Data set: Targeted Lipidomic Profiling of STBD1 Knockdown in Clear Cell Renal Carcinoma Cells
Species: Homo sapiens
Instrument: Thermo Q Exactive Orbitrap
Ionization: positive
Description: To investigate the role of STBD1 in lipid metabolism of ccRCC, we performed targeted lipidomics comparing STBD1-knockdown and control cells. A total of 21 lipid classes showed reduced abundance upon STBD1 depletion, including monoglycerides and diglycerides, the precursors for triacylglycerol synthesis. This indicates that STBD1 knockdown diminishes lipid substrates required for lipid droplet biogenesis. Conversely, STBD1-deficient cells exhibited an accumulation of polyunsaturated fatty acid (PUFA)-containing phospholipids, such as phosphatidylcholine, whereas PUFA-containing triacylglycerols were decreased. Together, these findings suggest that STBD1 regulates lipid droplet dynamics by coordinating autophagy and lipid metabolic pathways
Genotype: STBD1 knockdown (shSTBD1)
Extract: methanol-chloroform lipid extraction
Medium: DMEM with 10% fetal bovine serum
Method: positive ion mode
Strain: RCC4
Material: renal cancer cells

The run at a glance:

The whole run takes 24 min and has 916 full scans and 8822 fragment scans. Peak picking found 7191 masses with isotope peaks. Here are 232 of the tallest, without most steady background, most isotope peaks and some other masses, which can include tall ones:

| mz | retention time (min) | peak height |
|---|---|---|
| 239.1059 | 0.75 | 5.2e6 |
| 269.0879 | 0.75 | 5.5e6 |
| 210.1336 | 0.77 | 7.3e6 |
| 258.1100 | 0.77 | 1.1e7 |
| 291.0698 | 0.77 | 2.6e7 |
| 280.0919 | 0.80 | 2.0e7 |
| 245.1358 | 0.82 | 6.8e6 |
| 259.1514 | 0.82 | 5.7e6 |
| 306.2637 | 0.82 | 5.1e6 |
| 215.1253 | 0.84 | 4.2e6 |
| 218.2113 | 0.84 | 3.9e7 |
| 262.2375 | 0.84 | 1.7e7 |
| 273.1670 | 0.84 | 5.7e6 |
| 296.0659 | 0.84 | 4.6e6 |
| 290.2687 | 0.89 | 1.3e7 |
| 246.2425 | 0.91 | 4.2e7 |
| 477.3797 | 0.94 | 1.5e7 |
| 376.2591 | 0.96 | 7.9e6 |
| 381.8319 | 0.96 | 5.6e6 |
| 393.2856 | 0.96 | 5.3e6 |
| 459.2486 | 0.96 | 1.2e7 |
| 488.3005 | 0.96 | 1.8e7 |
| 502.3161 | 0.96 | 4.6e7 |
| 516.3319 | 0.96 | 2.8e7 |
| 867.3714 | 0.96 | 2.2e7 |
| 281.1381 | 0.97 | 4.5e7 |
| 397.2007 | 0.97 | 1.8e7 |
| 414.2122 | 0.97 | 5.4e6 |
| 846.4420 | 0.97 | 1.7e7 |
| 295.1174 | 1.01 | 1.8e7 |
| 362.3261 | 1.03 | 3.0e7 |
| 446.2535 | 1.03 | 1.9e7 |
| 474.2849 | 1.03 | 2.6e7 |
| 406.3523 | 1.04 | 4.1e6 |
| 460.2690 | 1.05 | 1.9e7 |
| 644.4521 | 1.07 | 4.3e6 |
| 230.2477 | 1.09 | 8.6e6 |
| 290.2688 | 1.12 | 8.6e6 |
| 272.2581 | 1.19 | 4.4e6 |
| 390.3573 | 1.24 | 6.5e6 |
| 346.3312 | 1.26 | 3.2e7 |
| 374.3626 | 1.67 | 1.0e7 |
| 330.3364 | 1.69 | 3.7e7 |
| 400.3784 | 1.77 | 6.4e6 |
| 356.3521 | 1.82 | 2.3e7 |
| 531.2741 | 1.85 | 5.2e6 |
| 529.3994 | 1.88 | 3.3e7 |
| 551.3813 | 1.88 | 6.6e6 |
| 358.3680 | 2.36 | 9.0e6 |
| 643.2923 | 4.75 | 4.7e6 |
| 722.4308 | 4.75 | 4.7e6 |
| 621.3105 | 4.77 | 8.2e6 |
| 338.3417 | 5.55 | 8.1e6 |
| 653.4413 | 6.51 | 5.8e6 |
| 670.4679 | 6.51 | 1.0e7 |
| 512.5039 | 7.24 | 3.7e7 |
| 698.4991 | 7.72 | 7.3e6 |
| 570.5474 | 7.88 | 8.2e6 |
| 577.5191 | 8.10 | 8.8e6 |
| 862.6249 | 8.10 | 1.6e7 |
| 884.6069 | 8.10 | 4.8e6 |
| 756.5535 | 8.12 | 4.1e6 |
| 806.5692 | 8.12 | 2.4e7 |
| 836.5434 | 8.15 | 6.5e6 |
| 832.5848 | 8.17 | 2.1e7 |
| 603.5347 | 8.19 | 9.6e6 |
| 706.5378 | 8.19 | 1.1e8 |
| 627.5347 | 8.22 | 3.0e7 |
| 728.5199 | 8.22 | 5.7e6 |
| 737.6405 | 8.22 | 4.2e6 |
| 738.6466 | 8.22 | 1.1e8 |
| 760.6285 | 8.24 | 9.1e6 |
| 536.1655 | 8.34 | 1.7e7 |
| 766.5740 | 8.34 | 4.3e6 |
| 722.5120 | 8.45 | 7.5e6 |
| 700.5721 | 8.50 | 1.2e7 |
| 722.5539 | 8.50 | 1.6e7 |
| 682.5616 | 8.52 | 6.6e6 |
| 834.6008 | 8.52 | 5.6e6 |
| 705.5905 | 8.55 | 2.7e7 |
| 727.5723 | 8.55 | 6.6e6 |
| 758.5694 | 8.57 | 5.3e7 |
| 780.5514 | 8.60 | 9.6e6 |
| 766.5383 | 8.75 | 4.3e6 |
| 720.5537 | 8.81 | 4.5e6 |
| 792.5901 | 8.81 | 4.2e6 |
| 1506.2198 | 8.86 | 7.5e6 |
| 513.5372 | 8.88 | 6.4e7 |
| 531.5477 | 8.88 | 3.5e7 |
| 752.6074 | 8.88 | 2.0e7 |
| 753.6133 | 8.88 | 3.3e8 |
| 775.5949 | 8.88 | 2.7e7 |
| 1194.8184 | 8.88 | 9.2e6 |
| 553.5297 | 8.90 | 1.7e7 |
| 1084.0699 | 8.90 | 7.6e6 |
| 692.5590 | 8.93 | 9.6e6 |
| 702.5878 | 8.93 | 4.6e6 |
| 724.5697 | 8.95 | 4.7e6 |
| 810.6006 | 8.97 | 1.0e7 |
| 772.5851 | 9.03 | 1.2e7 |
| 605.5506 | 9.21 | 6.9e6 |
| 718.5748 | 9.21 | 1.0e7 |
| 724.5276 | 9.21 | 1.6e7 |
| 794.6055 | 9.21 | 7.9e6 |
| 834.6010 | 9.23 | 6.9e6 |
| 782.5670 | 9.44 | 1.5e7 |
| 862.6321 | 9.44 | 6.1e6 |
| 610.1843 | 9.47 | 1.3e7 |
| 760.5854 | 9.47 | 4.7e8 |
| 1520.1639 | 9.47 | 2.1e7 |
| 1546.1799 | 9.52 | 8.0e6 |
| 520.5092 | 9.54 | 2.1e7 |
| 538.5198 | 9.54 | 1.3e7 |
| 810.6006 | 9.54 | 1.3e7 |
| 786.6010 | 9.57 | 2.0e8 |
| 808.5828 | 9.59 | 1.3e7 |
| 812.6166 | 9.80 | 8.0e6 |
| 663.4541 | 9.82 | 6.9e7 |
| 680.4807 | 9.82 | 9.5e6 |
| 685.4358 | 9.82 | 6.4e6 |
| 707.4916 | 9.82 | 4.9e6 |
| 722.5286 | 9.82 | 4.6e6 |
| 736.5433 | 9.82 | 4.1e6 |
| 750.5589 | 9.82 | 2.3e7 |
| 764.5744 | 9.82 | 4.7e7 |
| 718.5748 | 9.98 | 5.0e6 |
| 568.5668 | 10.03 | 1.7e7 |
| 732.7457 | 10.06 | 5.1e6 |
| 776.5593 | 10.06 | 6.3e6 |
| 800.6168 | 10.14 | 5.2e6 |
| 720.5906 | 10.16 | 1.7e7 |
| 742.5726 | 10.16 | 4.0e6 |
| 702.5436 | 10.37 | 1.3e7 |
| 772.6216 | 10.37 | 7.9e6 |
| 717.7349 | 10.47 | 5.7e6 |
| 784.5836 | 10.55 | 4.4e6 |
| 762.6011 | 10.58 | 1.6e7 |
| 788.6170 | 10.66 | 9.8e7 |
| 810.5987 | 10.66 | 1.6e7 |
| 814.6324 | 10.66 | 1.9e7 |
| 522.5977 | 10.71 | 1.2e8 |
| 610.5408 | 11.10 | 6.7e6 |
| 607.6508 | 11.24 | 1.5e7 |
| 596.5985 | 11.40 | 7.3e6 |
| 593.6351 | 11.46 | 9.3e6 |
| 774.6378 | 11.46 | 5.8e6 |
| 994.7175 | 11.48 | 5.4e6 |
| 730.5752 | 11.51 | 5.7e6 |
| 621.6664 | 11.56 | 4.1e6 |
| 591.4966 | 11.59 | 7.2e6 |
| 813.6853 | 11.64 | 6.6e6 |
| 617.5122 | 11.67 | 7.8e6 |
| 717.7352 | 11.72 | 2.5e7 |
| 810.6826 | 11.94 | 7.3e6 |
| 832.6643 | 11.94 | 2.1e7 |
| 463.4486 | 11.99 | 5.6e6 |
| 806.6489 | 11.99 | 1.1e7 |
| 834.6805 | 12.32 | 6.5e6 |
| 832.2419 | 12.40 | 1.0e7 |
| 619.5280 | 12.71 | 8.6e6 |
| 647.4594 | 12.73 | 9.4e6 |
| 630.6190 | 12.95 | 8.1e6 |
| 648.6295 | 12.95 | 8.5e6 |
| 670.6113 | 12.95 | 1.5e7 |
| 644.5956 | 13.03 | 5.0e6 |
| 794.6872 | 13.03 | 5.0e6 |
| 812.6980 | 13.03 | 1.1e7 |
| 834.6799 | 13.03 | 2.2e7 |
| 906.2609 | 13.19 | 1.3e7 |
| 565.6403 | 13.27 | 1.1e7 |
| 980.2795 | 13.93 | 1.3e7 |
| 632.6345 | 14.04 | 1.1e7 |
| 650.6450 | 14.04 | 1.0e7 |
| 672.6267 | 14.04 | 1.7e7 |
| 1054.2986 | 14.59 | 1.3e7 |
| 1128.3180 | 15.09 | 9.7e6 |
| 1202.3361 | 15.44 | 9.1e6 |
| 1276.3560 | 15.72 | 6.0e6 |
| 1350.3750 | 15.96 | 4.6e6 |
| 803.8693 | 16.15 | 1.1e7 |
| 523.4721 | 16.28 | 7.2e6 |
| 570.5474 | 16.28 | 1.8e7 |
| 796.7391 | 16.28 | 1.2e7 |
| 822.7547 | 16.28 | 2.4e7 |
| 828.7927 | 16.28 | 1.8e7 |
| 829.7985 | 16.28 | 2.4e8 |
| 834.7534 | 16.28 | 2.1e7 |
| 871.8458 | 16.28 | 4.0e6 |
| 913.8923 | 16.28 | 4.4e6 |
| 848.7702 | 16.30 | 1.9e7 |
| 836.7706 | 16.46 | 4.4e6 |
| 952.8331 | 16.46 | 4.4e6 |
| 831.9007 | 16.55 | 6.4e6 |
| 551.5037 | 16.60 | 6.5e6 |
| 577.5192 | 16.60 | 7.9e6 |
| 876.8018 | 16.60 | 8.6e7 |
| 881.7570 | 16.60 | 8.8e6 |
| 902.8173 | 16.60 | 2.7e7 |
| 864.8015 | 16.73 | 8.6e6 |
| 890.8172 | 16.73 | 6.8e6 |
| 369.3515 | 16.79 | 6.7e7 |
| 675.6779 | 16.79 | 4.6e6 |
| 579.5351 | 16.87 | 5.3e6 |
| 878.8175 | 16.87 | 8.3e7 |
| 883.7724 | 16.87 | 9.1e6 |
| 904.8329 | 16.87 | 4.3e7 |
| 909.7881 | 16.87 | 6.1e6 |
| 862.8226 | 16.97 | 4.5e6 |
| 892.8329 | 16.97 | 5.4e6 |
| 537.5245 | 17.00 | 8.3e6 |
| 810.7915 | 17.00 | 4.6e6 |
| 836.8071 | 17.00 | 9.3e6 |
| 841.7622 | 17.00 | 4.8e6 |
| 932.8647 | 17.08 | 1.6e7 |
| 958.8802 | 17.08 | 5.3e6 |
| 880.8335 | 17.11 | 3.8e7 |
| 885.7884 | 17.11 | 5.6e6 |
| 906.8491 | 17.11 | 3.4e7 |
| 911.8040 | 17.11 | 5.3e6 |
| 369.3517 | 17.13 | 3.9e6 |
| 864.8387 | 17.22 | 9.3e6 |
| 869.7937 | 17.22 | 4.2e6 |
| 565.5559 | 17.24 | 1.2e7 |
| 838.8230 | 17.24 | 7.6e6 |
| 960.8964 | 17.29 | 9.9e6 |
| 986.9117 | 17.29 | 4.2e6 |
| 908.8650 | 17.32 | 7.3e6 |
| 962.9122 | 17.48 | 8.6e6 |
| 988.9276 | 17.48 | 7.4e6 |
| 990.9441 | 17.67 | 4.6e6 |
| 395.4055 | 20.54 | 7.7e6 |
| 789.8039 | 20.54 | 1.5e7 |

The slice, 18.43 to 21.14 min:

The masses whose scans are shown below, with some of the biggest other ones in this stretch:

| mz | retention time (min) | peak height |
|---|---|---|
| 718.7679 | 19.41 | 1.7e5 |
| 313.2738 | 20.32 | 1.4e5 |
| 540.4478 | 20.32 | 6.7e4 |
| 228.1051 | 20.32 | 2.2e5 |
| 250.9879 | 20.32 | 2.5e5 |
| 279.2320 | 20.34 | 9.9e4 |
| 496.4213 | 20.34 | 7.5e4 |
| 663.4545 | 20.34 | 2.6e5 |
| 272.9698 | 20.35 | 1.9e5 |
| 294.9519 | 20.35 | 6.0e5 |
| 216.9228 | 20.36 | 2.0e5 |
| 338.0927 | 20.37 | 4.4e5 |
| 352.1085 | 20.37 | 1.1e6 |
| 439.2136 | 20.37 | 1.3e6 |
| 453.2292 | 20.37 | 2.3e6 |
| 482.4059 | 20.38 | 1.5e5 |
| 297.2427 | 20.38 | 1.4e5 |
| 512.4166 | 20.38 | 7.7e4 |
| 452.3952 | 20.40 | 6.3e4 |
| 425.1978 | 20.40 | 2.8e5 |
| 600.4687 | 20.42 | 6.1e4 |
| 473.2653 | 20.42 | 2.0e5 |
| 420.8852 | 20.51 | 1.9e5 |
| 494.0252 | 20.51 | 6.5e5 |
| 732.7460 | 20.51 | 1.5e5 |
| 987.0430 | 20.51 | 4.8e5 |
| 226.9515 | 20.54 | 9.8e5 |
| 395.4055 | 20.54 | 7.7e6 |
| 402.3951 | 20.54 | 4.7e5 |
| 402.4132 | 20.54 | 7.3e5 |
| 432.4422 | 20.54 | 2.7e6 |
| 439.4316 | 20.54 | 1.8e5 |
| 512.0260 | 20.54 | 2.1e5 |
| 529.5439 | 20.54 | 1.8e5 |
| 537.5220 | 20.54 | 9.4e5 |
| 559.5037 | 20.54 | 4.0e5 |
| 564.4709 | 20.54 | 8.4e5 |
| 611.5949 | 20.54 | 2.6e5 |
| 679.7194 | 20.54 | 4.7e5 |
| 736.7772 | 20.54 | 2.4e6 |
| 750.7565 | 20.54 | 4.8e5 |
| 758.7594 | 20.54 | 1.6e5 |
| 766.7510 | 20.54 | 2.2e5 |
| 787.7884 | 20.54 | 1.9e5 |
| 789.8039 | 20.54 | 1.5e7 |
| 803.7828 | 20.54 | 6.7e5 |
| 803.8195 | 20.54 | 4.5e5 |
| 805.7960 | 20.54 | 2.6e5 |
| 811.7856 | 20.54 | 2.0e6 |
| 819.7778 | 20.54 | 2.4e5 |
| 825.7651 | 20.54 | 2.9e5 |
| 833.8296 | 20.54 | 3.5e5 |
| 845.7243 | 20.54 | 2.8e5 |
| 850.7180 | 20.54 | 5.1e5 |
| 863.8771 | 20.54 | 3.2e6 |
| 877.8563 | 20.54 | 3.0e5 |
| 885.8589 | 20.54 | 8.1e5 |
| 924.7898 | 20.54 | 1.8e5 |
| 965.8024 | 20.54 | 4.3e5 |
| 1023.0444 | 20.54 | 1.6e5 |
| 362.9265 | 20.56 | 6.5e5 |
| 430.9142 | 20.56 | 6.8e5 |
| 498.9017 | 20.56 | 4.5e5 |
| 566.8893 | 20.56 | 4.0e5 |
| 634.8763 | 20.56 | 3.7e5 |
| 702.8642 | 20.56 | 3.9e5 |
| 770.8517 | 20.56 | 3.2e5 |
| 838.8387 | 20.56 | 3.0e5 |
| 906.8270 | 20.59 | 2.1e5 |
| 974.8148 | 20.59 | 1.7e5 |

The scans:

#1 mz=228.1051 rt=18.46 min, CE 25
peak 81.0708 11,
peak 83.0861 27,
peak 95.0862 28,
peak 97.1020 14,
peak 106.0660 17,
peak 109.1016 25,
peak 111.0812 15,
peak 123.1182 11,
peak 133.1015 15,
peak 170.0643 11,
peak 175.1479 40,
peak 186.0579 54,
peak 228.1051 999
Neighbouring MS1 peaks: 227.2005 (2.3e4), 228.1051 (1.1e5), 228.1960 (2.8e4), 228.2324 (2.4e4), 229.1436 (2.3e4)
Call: Neutral losses: C3H6 to 186.0579. Small ions: 133.1015 C10H13+, 111.0812 C7H11O+, 109.1016 C8H13+, 106.0660 C7H8N+, 97.1020 C7H13+, 95.0862 C7H11+, 83.0861 C6H11+, 81.0708 C6H9+. No formula scored well. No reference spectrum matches.

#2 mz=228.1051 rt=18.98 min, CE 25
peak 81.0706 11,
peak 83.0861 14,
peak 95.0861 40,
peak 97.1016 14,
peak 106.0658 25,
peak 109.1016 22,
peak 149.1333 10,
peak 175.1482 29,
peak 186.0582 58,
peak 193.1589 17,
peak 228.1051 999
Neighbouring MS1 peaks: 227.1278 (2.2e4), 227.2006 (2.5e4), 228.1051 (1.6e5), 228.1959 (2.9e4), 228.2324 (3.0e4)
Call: Neutral losses: C3H6 to 186.0582. Small ions: 149.1333 C11H17+, 109.1016 C8H13+, 106.0658 C7H8N+, 97.1016 C7H13+, 95.0861 C7H11+, 83.0861 C6H11+, 81.0706 C6H9+. No formula scored well. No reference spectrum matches.

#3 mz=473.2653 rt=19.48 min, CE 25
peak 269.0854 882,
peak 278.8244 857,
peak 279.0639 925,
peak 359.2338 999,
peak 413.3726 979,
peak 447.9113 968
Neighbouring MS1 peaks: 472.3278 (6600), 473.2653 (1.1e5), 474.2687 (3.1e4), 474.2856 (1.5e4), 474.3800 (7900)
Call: Ion formula probably C26H37N2O6+. Much of the strong signal is not assigned to this ion.

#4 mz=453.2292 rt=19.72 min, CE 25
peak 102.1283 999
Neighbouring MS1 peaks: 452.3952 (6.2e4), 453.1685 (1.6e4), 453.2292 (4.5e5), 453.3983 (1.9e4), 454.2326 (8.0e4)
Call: Small ions: 102.1283 C6H16N+. Tentative formulas, best first: C28H29N4O2+, score 0.27. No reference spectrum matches.

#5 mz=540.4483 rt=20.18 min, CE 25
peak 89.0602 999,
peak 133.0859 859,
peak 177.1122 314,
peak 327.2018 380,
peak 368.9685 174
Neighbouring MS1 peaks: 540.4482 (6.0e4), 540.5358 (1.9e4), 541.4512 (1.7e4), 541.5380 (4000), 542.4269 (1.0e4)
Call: [M+NH4]+ of C28H58O8; a weak lead is CCCCCCCCCCCCCCOCCOCCOCCOCCOCCOCCOCCO or something close to it. (p = 0.60). Class: Organooxygen compounds.
Peak formulas, by exact mass: m/z 327.2018 C14H31O8+

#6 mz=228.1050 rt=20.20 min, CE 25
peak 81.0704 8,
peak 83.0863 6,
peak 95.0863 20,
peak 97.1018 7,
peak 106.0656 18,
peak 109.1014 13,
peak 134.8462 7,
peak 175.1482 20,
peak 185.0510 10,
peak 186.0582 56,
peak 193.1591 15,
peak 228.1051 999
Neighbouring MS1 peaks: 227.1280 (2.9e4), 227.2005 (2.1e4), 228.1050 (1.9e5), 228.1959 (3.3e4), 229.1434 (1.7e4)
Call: Neutral losses: C3H6 to 186.0582. Small ions: 109.1014 C8H13+, 106.0656 C7H8N+, 97.1018 C7H13+, 95.0863 C7H11+, 83.0863 C6H11+, 81.0704 C6H9+. No formula scored well. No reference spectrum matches.

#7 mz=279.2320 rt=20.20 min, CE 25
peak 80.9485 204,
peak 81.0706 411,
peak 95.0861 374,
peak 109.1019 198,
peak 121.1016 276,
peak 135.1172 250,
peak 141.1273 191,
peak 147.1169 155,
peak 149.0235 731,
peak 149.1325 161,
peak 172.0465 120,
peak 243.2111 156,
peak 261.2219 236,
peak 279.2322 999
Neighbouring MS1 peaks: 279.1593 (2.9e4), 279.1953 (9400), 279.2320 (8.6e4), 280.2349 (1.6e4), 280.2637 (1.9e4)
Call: Ion formula C18H31O2+; adduct and structure open. (p = 1.00).
Peak formulas, by exact mass: m/z 81.0706 C6H9+ loss of C12H22O2; m/z 95.0861 C7H11+ loss of C11H20O2; m/z 109.1019 C8H13+ loss of C10H18O2; m/z 121.1016 C9H13+ loss of C9H18O2; m/z 135.1172 C10H15+ loss of C8H16O2; m/z 141.1273 C9H17O+ loss of C9H14O; m/z 147.1169 C11H15+ loss of C7H16O2; m/z 149.1325 C11H17+ loss of C7H14O2; m/z 243.2111 C18H27+ loss of 2 H2O; m/z 261.2219 C18H29O+ loss of H2O; m/z 279.2322 C18H31O2+ (precursor)

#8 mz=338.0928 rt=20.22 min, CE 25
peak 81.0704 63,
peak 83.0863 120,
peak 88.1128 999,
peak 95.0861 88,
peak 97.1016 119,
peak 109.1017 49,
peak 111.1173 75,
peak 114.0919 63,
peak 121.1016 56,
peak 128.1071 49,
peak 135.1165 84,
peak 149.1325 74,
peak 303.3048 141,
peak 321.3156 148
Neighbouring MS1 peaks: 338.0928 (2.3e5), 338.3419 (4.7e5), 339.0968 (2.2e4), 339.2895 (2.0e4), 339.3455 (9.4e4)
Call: Small ions: 121.1016 C9H13+, 114.0919 C6H12NO+, 111.1173 C8H15+, 97.1016 C7H13+, 95.0861 C7H11+, 88.1128 C5H14N+, 83.0863 C6H11+, 81.0704 C6H9+. No formula scored well. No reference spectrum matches. The spectrum may be mixed.

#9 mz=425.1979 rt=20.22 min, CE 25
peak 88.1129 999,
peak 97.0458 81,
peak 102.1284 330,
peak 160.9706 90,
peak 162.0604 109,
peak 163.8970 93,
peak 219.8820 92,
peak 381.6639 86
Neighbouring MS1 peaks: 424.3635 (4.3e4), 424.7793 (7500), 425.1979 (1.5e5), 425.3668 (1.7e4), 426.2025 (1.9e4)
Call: Small ions: 102.1284 C6H16N+, 88.1129 C5H14N+. No formula scored well. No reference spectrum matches.

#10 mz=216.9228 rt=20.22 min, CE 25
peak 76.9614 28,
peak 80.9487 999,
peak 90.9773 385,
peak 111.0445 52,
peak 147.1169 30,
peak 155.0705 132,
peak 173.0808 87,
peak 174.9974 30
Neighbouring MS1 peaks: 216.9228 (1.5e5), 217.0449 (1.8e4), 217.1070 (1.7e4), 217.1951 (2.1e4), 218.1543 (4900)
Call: Probably not a sample metabolite as such: salt cluster ion, C2H2O4ClNa4+. (p = 0.97)

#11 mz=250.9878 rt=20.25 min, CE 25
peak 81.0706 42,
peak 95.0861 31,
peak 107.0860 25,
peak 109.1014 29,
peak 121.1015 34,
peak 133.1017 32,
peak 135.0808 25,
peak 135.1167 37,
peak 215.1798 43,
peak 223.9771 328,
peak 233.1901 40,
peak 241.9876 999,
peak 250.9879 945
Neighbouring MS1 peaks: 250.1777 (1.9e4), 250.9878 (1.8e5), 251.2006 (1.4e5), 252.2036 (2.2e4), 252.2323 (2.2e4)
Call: Reads as inorganic or metal-containing ion. This scan alone may not settle the call. (p = 0.78) The spectrum may be mixed.

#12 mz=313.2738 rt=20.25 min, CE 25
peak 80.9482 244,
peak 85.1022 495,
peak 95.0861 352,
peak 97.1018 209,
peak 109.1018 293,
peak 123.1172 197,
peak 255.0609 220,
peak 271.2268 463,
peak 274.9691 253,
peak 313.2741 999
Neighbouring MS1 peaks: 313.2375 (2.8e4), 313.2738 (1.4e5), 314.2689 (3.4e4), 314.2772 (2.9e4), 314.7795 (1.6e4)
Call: Ion formula C19H37O3+; adduct and structure open. (p = 1.00).
Peak formulas, by exact mass: m/z 85.1022 C6H13+; m/z 95.0861 C7H11+; m/z 97.1018 C7H13+; m/z 109.1018 C8H13+; m/z 123.1172 C9H15+ loss of C10H22O3; m/z 313.2741 C19H37O3+ (precursor)

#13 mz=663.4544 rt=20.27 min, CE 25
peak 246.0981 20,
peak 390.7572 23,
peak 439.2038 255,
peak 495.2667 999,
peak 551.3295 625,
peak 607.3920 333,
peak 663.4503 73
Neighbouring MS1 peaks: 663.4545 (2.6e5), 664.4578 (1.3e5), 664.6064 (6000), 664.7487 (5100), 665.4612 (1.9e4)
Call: [M+H]+ of C42H63O4P, probably Tris(2,4-di-tert-butylphenyl)phosphate, CC(C)(C)c1ccc(OP(=O)(Oc2ccc(C(C)(C)C)cc2C(C)(C)C)Oc2ccc(C(C)(C)C)cc2C(C)(C)C)c(C(C)(C)C)c1. (p = 0.80). Class: Organic phosphoric acids and derivatives.
Peak formulas, by exact mass: m/z 495.2667 C30H40O4P+ loss of C12H24; m/z 551.3295 C34H48O4P+ loss of C8H16; m/z 607.3920 C38H56O4P+ loss of C4H8; m/z 663.4503 C42H64O4P+ (precursor)
Chance of each structure for C42H63O4P [M+H]+: Tris(2,4-di-tert-butylphenyl)phosphate, CC(C)(C)c1ccc(OP(=O)(Oc2ccc(C(C)(C)C)cc2C(C)(C)C)Oc2ccc(C(C)(C)C)cc2C(C)(C)C)c(C(C)(C)C)c1 80%; tris(3,5-ditert-butylphenyl) phosphate, CC(C)(C)c1cc(OP(=O)(Oc2cc(C(C)(C)C)cc(C(C)(C)C)c2)Oc2cc(C(C)(C)C)cc(C(C)(C)C)c2)cc(C(C)(C)C)c1 4%; none of these 16%

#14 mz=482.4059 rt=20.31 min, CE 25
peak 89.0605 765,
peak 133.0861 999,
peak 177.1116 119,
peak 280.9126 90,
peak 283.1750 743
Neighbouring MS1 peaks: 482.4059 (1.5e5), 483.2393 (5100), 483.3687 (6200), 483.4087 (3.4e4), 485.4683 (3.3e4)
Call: [M+NH4]+ of C25H52O7; a weak lead is CCCCCCCCCCCCCOCCOCCOCCOCCOCCOCCO or something close to it. (p = 0.52). Class: Organooxygen compounds.
Chance of each structure for C25H52O7 [M+NH4]+: CCCCCCCCCCCCCOCCOCCOCCOCCOCCOCCO 32%; none of these 68%

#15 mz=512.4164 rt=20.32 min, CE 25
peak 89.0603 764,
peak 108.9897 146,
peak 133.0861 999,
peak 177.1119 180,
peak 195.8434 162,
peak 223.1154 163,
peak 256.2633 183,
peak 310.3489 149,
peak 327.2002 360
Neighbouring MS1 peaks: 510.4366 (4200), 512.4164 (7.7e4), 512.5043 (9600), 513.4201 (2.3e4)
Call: Ion formula probably C26H58NO8+. This spectrum alone may not be enough to confirm it. (p = 0.83).
Peak formulas, by exact mass: m/z 89.0603 C4H9O2+; m/z 133.0861 C6H13O3+
Chance of each structure for C26H54O8 [M+NH4]+: Dodecylheptaglycol, CCCCCCCCCCCCOCCOCCOCCOCCOCCOCCOCCO 44%; none of these 56%

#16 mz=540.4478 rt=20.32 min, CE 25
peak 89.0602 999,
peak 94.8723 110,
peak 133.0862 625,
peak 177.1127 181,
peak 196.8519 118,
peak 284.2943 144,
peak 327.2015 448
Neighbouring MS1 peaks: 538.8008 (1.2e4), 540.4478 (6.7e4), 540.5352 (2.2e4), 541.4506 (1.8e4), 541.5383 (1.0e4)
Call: [M+NH4]+ of C28H58O8; a weak lead is CCCCCCCCCCCCCCOCCOCCOCCOCCOCCOCCOCCO or something close to it. (p = 0.60) Class: Organooxygen compounds.

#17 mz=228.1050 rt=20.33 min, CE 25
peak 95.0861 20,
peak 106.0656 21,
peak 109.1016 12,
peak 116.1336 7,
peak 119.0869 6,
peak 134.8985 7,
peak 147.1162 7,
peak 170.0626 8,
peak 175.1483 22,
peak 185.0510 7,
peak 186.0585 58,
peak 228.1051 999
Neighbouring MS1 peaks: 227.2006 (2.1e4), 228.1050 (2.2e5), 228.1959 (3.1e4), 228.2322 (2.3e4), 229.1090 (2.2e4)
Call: Neutral losses: C3H6 to 186.0585. Small ions: 109.1016 C8H13+, 106.0656 C7H8N+, 95.0861 C7H11+. No formula scored well. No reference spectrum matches.

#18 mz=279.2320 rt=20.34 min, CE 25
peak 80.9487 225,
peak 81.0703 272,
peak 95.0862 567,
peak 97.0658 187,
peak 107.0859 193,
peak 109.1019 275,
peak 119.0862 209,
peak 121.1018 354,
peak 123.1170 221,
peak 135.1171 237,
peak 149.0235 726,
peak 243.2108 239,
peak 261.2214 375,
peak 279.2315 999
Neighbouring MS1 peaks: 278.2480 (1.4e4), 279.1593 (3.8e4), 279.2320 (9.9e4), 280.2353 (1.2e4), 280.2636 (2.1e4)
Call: Neutral losses: 2 H2O to 243.2108. Small ions: 135.1171 C10H15+, 123.1170 C9H15+, 121.1018 C9H13+, 119.0862 C9H11+, 109.1019 C8H13+, 107.0859 C8H11+, 97.0658 C6H9O+, 95.0862 C7H11+, 81.0703 C6H9+. No formula scored well. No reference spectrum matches.

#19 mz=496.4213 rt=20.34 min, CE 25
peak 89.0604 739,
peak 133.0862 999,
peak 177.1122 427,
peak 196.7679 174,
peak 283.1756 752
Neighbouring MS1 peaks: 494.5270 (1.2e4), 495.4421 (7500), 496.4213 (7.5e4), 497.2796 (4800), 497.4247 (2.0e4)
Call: Ion C26H58NO7+, likely [M+NH4]+ of C26H54O7; structure open. (p = 0.91).
Peak formulas, by exact mass: m/z 283.1756 C12H27O7+

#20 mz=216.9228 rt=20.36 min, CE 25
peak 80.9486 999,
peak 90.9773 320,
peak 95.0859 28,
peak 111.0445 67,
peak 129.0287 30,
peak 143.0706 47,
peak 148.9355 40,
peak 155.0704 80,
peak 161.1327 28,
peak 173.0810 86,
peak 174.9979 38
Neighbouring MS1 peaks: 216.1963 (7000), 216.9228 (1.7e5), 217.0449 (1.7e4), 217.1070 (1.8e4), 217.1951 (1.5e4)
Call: Probably not a sample metabolite as such: salt cluster ion, C2H2O4ClNa4+. (p = 0.97)

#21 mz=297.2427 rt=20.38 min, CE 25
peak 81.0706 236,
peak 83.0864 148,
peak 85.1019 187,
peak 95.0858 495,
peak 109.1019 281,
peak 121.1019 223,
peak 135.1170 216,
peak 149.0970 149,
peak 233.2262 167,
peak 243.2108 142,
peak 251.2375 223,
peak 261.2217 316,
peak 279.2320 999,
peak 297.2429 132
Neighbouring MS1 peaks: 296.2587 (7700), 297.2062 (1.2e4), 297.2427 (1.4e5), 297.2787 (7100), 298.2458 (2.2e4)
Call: Ion formula C18H33O3+; adduct and structure open. (p = 1.00).
Peak formulas, by exact mass: m/z 81.0706 C6H9+; m/z 83.0864 C6H11+; m/z 85.1019 C6H13+; m/z 95.0858 C7H11+; m/z 109.1019 C8H13+ loss of C10H20O3; m/z 121.1019 C9H13+ loss of C9H20O3; m/z 135.1170 C10H15+ loss of C8H18O3; m/z 149.0970 C10H13O+; m/z 251.2375 C17H31O+ loss of CH2O2; m/z 261.2217 C18H29O+ loss of 2 H2O; m/z 297.2429 C18H33O3+ (precursor)

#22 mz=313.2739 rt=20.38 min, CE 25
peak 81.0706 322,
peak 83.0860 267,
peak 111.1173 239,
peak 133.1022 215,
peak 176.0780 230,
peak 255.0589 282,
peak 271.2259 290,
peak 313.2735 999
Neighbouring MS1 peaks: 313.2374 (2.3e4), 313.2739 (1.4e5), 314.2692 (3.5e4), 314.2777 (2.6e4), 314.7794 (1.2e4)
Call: Ion formula probably C19H37O3+. (p = 0.71).
Peak formulas, by exact mass: m/z 81.0706 C6H9+; m/z 83.0860 C6H11+; m/z 111.1173 C8H15+; m/z 133.1022 C10H13+; m/z 313.2735 C19H37O3+ (precursor)
Chance of each structure for C19H36O3 [M+H]+: C=CCCCCCCCC(O)C1CC(O)C(CCCCC)O1 9%; methyl 14-[(2S,3R)-3-ethyloxiran-2-yl]tetradecanoate, CCC1OC1CCCCCCCCCCCCCC(=O)OC 4%; none of these 87%

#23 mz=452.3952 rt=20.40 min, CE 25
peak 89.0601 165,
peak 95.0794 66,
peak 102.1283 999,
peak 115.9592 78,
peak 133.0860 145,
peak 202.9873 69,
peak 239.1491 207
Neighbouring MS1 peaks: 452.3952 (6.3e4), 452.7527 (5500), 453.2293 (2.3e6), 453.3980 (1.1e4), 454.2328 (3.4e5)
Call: Ion formula probably C24H54NO6+. (p = 0.85)

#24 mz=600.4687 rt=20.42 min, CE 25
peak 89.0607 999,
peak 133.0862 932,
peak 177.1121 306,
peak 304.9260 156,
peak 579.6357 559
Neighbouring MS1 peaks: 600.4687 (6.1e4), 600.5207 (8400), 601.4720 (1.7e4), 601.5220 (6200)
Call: Likely Polidocanol, CCCCCCCCCCCCOCCOCCOCCOCCOCCOCCOCCOCCOCCO or a close isomer (C30H62O10, [M+NH4]+). (p = 0.71). Class: Organooxygen compounds.
Peak formulas, by exact mass: m/z 89.0607 C4H9O2+; m/z 133.0862 C6H13O3+; m/z 177.1121 C8H17O4+

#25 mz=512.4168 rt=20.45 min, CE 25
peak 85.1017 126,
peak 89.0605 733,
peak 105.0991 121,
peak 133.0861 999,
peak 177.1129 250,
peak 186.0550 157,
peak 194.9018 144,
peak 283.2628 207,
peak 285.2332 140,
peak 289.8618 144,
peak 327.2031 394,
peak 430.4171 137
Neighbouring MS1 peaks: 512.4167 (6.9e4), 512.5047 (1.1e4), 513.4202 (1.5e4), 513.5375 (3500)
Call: Ion C26H58NO8+, likely [M+NH4]+ of C26H54O8; structure open. (p = 0.92).
Peak formulas, by exact mass: m/z 85.1017 C6H13+; m/z 89.0605 C4H9O2+; m/z 133.0861 C6H13O3+; m/z 177.1129 C8H17O4+; m/z 327.2031 C14H31O8+ loss of C12H27N

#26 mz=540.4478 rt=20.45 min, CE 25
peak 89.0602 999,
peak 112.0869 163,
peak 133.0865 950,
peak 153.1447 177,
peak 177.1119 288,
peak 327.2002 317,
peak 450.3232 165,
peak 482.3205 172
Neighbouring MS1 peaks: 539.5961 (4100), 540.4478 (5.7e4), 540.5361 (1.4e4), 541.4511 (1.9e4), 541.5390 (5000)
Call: Ion formula probably C29H58N5O4+. This spectrum alone may not be enough to confirm it. (p = 0.74).
Peak formulas, by exact mass: m/z 112.0869 C5H10N3+

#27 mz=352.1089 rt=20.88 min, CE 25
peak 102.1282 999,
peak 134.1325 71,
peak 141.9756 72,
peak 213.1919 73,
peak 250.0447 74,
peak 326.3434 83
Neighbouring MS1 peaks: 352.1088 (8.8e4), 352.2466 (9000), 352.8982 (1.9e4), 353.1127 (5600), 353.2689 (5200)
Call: Small ions: 102.1282 C6H16N+. Tentative formulas, best first: C9H22NO13+, score 0.25. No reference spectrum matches.

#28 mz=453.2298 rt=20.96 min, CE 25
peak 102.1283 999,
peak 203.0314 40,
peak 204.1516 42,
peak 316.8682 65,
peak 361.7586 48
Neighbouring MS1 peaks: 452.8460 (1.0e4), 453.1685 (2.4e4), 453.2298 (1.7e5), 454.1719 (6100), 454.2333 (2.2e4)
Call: Small ions: 102.1283 C6H16N+. No formula scored well. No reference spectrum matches.

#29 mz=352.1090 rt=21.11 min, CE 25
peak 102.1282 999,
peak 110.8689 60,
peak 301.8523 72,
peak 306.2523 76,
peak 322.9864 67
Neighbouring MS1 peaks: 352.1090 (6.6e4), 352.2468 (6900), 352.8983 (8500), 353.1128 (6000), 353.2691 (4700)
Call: Small ions: 102.1282 C6H16N+. Tentative formulas, best first: C9H22NO13+, score 0.43. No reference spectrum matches.

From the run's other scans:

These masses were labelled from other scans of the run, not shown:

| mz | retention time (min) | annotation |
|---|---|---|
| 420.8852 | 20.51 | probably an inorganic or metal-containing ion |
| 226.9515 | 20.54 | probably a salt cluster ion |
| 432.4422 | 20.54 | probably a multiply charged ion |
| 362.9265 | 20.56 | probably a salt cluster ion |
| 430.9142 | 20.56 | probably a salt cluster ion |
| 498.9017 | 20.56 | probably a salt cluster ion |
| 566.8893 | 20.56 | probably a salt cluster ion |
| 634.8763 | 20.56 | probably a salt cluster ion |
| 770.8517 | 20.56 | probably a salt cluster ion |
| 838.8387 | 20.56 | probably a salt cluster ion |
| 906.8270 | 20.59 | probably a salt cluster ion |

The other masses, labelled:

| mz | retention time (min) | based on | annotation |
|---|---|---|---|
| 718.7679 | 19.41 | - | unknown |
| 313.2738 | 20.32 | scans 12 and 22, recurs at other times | C19H37O3+ (perhaps background, or a peak's tail) |
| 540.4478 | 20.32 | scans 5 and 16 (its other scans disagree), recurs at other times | tentatively CCCCCCCCCCCCCCOCCOCCOCCOCCOCCOCCOCCO or an isomer, C28H58O8 [M+NH4]+, usually a lab contaminant (perhaps background, or a peak's tail) |
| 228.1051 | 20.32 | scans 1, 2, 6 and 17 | unknown |
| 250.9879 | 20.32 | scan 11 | probably an inorganic or metal-containing ion |
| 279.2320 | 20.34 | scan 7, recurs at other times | C18H31O2+ (perhaps background, or a peak's tail) |
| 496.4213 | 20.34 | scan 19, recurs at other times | probably C26H54O7 [M+NH4]+ (perhaps background, or a peak's tail) |
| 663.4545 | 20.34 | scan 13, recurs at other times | likely Tris(2,4-di-tert-butylphenyl)phosphate, C42H63O4P [M+H]+, usually a lab contaminant (perhaps background, or a peak's tail) |
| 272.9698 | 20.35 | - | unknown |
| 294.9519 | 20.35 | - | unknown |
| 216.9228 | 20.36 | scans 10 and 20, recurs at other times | probably a salt cluster ion (perhaps background, or a peak's tail) |
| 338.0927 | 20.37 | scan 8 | unknown |
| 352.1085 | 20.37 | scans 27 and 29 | unknown |
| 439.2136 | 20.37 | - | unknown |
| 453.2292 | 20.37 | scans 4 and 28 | unknown |
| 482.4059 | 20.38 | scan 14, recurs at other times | tentatively CCCCCCCCCCCCCOCCOCCOCCOCCOCCOCCO or an isomer, C25H52O7 [M+NH4]+, usually a lab contaminant (perhaps background, or a peak's tail) |
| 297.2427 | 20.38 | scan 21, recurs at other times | C18H33O3+ (perhaps background, or a peak's tail) |
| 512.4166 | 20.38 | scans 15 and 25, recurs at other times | probably C26H54O8 [M+NH4]+ (perhaps background, or a peak's tail) |
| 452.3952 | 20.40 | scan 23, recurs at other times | tentatively C24H54NO6+ (perhaps background, or a peak's tail) |
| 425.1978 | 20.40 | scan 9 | unknown |
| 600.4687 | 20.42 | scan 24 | likely Polidocanol or an isomer, C30H62O10 [M+NH4]+, usually a lab contaminant |
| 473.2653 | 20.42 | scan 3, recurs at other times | tentatively C26H37N2O6+ (the spectrum may be mixed) (perhaps background, or a peak's tail) |
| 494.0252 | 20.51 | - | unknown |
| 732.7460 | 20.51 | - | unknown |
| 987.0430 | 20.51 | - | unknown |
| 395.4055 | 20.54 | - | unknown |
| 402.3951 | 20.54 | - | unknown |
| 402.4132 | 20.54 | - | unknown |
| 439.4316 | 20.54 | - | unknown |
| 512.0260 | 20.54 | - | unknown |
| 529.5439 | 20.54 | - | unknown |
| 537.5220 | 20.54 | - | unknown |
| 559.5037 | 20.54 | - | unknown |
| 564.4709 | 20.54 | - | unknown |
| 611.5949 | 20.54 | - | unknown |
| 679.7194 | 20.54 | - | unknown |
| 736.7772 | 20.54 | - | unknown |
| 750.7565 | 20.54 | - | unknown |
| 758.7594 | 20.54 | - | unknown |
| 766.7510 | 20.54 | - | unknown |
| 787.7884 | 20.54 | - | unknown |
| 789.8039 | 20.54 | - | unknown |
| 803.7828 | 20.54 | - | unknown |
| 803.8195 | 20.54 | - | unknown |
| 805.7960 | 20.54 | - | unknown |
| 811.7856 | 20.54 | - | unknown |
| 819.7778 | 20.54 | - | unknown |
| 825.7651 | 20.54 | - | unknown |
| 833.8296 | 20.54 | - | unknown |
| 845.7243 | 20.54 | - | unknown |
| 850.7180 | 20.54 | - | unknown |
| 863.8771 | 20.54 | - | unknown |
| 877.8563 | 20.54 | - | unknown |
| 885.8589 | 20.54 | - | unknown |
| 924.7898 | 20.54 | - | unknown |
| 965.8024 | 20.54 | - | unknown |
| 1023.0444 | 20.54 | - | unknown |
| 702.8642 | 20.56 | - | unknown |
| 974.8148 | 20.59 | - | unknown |